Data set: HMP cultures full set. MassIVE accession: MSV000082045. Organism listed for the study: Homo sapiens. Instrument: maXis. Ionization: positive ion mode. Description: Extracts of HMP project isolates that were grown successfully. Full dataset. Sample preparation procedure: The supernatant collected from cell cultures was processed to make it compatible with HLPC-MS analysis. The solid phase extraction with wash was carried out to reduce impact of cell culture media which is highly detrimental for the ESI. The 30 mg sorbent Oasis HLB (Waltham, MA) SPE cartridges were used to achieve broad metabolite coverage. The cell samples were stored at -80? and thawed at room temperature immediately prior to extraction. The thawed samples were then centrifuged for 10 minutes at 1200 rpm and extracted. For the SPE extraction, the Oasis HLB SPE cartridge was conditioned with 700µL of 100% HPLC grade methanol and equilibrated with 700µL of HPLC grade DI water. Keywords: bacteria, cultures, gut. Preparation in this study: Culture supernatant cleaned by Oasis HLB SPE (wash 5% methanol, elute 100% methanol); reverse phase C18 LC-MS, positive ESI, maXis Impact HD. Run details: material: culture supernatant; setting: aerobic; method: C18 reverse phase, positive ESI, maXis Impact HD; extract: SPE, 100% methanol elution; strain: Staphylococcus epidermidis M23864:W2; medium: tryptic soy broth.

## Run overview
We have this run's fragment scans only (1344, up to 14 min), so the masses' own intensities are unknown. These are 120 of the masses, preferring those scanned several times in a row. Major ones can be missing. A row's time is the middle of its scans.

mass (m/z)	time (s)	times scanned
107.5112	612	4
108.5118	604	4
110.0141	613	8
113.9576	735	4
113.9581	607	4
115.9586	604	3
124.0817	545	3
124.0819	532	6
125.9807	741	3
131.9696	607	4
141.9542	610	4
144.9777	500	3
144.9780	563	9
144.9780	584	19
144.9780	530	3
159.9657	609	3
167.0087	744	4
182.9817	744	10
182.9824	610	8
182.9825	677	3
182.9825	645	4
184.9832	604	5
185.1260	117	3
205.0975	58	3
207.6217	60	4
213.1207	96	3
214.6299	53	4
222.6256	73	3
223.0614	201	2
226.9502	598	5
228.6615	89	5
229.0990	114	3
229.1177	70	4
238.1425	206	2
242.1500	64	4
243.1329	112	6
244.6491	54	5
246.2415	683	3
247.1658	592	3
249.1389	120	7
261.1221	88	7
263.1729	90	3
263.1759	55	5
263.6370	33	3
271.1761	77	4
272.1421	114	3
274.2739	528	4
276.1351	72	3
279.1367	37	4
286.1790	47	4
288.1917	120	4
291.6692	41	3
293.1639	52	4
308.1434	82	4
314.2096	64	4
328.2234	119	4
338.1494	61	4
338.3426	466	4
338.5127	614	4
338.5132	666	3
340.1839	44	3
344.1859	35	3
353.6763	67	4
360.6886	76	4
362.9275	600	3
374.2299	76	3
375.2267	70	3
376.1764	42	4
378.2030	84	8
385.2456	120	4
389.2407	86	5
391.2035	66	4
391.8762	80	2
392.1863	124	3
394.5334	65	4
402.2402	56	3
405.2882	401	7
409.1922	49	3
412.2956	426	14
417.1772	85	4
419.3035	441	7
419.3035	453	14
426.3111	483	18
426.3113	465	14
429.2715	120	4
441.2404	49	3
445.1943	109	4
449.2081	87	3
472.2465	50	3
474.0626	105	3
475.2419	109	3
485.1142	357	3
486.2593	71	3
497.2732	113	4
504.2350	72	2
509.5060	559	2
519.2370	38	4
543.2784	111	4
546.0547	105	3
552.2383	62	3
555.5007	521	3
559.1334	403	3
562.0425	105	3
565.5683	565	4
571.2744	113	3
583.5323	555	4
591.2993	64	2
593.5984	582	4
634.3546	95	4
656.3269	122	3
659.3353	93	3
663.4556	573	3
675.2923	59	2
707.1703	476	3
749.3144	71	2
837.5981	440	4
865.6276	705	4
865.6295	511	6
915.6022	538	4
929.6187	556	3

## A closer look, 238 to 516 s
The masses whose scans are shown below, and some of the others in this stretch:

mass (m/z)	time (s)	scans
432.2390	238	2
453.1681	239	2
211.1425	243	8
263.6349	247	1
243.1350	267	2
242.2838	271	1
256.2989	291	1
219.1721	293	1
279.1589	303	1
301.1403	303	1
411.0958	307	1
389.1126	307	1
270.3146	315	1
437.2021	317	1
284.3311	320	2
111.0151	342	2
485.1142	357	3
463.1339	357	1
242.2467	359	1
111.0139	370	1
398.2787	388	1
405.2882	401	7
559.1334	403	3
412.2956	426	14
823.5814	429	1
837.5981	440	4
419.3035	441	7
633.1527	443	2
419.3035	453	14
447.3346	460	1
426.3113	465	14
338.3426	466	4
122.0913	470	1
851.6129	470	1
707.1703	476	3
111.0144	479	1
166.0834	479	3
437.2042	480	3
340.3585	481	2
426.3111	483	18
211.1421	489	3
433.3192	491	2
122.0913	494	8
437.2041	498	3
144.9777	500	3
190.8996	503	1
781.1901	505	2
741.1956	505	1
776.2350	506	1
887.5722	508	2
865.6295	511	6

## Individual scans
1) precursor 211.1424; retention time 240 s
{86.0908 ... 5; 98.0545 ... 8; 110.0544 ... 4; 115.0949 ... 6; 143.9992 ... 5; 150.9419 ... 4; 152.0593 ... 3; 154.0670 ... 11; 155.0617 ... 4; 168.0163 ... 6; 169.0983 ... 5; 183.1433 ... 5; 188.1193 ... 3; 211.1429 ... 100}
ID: Ion formula C11H19N2O2+; adduct and structure open. A better scan would help confirm this.

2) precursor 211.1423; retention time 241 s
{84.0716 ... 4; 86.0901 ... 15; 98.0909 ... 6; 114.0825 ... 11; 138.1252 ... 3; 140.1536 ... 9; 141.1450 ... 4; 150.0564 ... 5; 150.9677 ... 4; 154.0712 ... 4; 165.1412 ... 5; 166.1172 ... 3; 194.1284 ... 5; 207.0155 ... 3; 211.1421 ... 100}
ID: Tentative composition C11H19N2O2+. A better scan would help confirm this.

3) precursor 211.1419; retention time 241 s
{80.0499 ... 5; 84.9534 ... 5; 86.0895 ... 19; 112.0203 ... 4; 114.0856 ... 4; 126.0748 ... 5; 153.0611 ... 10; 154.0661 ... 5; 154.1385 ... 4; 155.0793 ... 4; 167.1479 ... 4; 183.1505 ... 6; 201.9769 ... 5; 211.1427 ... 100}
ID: Losses from the precursor: C4H8 to 155.0793.

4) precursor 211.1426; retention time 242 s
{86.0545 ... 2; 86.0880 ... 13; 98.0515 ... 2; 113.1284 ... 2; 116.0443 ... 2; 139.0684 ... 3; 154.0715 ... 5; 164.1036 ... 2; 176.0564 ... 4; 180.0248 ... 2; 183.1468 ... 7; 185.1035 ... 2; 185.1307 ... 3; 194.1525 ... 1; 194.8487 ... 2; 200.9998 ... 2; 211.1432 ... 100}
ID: Tentative composition C11H19N2O2+. A better scan would help confirm this.

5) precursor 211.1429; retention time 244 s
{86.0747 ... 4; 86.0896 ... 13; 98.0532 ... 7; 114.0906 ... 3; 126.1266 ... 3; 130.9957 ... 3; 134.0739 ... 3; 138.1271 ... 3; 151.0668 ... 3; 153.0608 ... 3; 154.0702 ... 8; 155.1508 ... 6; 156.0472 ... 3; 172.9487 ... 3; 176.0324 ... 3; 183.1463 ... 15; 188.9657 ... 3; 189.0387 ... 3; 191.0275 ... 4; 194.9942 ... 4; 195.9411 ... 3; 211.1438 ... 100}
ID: Tentative composition C11H19N2O2+.

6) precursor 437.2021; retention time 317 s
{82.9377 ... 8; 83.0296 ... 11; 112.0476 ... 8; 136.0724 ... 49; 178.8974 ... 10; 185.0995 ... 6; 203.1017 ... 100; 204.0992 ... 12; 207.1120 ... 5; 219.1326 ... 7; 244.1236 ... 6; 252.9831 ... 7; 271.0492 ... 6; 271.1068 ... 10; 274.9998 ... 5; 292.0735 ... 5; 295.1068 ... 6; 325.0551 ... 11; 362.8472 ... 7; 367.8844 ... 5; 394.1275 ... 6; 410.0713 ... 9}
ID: Tentative composition C20H29N4O7+.
Assigned peaks: 203.1017 C8H15N2O4+ | 207.1120 C11H15N2O2+ | 219.1326 C9H19N2O4+ | 271.1068 C15H15N2O3+ | 295.1068 C17H15N2O3+

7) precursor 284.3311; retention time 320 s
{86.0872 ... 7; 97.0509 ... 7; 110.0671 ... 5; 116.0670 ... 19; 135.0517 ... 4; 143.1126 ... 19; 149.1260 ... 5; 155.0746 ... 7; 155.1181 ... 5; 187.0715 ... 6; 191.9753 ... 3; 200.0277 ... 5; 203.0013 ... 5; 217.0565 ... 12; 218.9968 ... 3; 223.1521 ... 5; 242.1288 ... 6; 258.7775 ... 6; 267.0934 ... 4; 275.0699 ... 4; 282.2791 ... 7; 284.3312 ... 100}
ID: Tentative composition C19H42N+.

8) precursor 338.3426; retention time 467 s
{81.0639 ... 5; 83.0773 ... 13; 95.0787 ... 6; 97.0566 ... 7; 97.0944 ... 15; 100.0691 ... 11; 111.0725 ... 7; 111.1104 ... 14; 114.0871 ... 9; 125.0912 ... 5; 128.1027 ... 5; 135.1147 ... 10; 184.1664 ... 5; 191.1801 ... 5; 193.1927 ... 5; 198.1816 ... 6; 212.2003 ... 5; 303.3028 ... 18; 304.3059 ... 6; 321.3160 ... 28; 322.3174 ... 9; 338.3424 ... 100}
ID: Probably FA 22:1 amide, C22H43NO, as [M+H]+.

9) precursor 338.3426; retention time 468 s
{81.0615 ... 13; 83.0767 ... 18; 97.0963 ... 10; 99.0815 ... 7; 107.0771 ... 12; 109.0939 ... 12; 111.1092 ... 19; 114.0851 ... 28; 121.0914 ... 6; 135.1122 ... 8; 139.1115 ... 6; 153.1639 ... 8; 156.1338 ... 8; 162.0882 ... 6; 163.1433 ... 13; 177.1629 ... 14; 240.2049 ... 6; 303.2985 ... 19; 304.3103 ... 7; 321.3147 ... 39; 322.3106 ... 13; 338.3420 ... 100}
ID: Tentatively the lipid FA 22:1 amide (C22H43NO, [M+H]+).

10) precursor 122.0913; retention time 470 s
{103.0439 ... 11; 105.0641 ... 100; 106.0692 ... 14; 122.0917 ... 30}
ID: Tentative composition C3H12N3O2+. A better scan would help confirm this.

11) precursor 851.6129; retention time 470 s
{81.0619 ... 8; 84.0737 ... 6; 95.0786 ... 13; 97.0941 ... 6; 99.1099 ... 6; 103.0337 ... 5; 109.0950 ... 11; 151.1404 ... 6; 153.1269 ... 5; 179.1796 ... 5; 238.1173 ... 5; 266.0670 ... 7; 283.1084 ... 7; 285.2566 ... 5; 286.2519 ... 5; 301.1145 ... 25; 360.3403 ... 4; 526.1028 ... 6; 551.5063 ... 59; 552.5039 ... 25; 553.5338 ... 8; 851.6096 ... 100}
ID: Tentative composition C44H88N2O11P+.
Chance of each structure for C44H87N2O11P [M+H]+: CCCCCCCCCCCCCCCC(=O)OCC(COP(=O)(O)OCC(O)COC(=O)C(N)CCCCN)OC(=O)CCCCCCCCCCCCCCC (43%) | other (57%)
Assigned peaks: 153.1269 C10H17O+ | 179.1796 C13H23+ | 266.0670 C12H12NO6+ | 285.2566 C21H33+ | 286.2519 C20H32N+ | 851.6096 precursor

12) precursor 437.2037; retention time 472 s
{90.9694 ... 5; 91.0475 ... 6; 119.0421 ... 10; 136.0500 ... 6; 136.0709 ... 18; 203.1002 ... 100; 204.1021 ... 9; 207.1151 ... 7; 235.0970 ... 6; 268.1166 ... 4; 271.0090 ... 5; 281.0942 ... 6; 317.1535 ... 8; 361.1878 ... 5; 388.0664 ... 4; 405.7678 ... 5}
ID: Tentative composition C20H29N4O7+. A better scan would help confirm this.

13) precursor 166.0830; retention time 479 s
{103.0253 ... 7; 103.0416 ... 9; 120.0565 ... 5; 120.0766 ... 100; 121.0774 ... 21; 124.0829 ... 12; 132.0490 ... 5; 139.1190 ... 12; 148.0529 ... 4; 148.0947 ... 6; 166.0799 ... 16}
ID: Losses from the precursor: CH2O2 to 120.0766. Tentative formulas, best first: C4H12N3O4+ 0.10.

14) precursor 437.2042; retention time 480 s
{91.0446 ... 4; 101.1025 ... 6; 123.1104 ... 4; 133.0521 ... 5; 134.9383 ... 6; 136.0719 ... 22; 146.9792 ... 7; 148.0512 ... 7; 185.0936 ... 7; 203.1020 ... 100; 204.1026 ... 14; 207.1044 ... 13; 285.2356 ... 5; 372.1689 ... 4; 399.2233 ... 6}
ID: Likely formula C20H28N4O7 ([M+H]+, ion C20H29N4O7+). A better scan would help confirm this.
Chance of each structure for C20H28N4O7 [M+H]+: CC(N)C(=O)NC(Cc1ccc(O)cc1)C(=O)N1CCCC1C(=O)NC(CO)C(=O)O (in silico) (15%) | other (85%)
Assigned peaks: 136.0719 C3H10N3O3+ | 203.1020 C8H15N2O4+ | 207.1044 C15H13N+•

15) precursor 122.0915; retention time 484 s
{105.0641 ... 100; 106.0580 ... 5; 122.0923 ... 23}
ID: Tentative composition C3H12N3O2+. A better scan would help confirm this.

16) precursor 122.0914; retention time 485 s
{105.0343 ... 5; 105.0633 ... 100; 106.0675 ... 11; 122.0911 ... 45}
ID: Tentative composition C3H12N3O2+. A better scan would help confirm this.

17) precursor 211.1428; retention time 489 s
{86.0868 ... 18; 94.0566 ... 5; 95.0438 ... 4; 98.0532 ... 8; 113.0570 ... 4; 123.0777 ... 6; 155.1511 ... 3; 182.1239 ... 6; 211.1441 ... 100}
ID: Tentative composition C11H19N2O2+. A better scan would help confirm this.

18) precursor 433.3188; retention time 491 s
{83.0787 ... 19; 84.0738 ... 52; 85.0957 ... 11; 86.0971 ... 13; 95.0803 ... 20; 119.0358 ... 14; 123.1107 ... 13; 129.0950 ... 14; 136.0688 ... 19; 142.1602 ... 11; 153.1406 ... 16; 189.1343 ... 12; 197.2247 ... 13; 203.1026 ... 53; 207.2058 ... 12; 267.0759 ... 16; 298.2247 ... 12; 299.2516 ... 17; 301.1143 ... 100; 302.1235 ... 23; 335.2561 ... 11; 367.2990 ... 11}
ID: Small ions: 86.0971 C5H12N+.

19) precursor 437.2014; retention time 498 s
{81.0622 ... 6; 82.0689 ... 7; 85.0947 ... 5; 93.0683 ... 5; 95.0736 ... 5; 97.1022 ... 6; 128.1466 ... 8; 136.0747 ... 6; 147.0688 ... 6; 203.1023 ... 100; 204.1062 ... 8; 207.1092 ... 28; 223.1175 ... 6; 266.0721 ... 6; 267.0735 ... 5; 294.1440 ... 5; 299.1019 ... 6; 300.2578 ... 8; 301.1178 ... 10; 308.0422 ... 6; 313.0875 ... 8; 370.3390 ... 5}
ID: Likely formula C20H28N4O7 ([M+H]+, ion C20H29N4O7+). A better scan would help confirm this.
Chance of each structure for C20H28N4O7 [M+H]+: CC(N)C(=O)NC(Cc1ccc(O)cc1)C(=O)N1CCCC1C(=O)NC(CO)C(=O)O (in silico) (15%) | other (85%)
Assigned peaks: 136.0747 C8H10NO+ | 203.1023 C8H15N2O4+ | 207.1092 C6H15N4O4+ | 294.1440 C14H20N3O4+ | 301.1178 C16H17N2O4+

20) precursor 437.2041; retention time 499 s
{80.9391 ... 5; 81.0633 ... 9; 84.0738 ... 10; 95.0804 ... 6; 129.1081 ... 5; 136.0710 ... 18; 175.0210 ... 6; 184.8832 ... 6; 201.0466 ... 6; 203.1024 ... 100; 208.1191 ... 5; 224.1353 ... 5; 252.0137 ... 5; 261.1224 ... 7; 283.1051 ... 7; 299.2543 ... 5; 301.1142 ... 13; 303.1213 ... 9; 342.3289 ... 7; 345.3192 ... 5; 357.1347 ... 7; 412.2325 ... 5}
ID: Likely formula C20H28N4O7 ([M+H]+, ion C20H29N4O7+). A better scan would help confirm this.
Chance of each structure for C20H28N4O7 [M+H]+: CC(N)C(=O)NC(Cc1ccc(O)cc1)C(=O)N1CCCC1C(=O)NC(CO)C(=O)O (in silico) (15%) | other (85%)
Assigned peaks: 136.0710 C3H10N3O3+ | 203.1024 C8H15N2O4+ | 252.0137 C10H6NO7+ | 261.1224 C14H17N2O3+ | 301.1142 C11H17N4O6+

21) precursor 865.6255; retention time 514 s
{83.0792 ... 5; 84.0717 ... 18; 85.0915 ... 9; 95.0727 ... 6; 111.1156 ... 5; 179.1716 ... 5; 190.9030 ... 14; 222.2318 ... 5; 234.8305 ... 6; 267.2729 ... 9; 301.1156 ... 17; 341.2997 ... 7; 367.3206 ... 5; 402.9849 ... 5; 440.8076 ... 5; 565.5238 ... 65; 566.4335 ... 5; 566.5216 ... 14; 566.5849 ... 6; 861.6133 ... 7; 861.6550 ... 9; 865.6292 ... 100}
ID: Small ions: 111.1156 C8H15+.

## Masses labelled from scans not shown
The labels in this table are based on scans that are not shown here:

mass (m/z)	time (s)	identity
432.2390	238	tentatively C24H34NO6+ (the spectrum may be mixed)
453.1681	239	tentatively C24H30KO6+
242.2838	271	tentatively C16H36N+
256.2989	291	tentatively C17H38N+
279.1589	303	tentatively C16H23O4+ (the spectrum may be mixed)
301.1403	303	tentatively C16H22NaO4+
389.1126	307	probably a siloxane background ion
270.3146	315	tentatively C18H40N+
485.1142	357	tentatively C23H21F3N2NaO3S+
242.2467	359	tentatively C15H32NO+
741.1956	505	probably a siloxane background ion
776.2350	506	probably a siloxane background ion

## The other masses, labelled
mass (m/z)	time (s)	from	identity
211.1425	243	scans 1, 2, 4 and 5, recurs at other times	probably C11H19N2O2+ (perhaps background, or a peak's tail)
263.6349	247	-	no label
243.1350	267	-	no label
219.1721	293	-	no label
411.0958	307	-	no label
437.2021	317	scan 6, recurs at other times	tentatively C20H29N4O7+ (perhaps background, or a peak's tail)
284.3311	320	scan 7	tentatively C19H42N+
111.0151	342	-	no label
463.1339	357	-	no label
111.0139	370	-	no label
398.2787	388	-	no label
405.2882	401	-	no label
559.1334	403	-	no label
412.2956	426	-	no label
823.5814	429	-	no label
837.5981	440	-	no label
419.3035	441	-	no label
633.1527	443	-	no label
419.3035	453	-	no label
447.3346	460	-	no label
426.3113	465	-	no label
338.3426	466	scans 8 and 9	likely FA 22:1 amide, C22H43NO [M+H]+, usually a lab contaminant
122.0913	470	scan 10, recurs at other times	tentatively C3H12N3O2+ (perhaps background, or a peak's tail)
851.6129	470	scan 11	tentatively C44H88N2O11P+
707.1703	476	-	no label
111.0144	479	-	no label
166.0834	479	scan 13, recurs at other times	no label (perhaps background, or a peak's tail)
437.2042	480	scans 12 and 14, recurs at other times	probably C20H28N4O7 [M+H]+ (perhaps background, or a peak's tail)
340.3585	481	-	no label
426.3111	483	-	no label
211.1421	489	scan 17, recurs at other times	tentatively C11H19N2O2+ (perhaps background, or a peak's tail)
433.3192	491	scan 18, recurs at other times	no label (perhaps background, or a peak's tail)
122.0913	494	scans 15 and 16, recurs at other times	tentatively C3H12N3O2+ (perhaps background, or a peak's tail)
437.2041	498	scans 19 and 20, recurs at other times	probably C20H28N4O7 [M+H]+ (perhaps background, or a peak's tail)
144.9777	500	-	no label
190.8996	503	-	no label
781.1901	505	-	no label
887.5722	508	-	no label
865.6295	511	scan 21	no label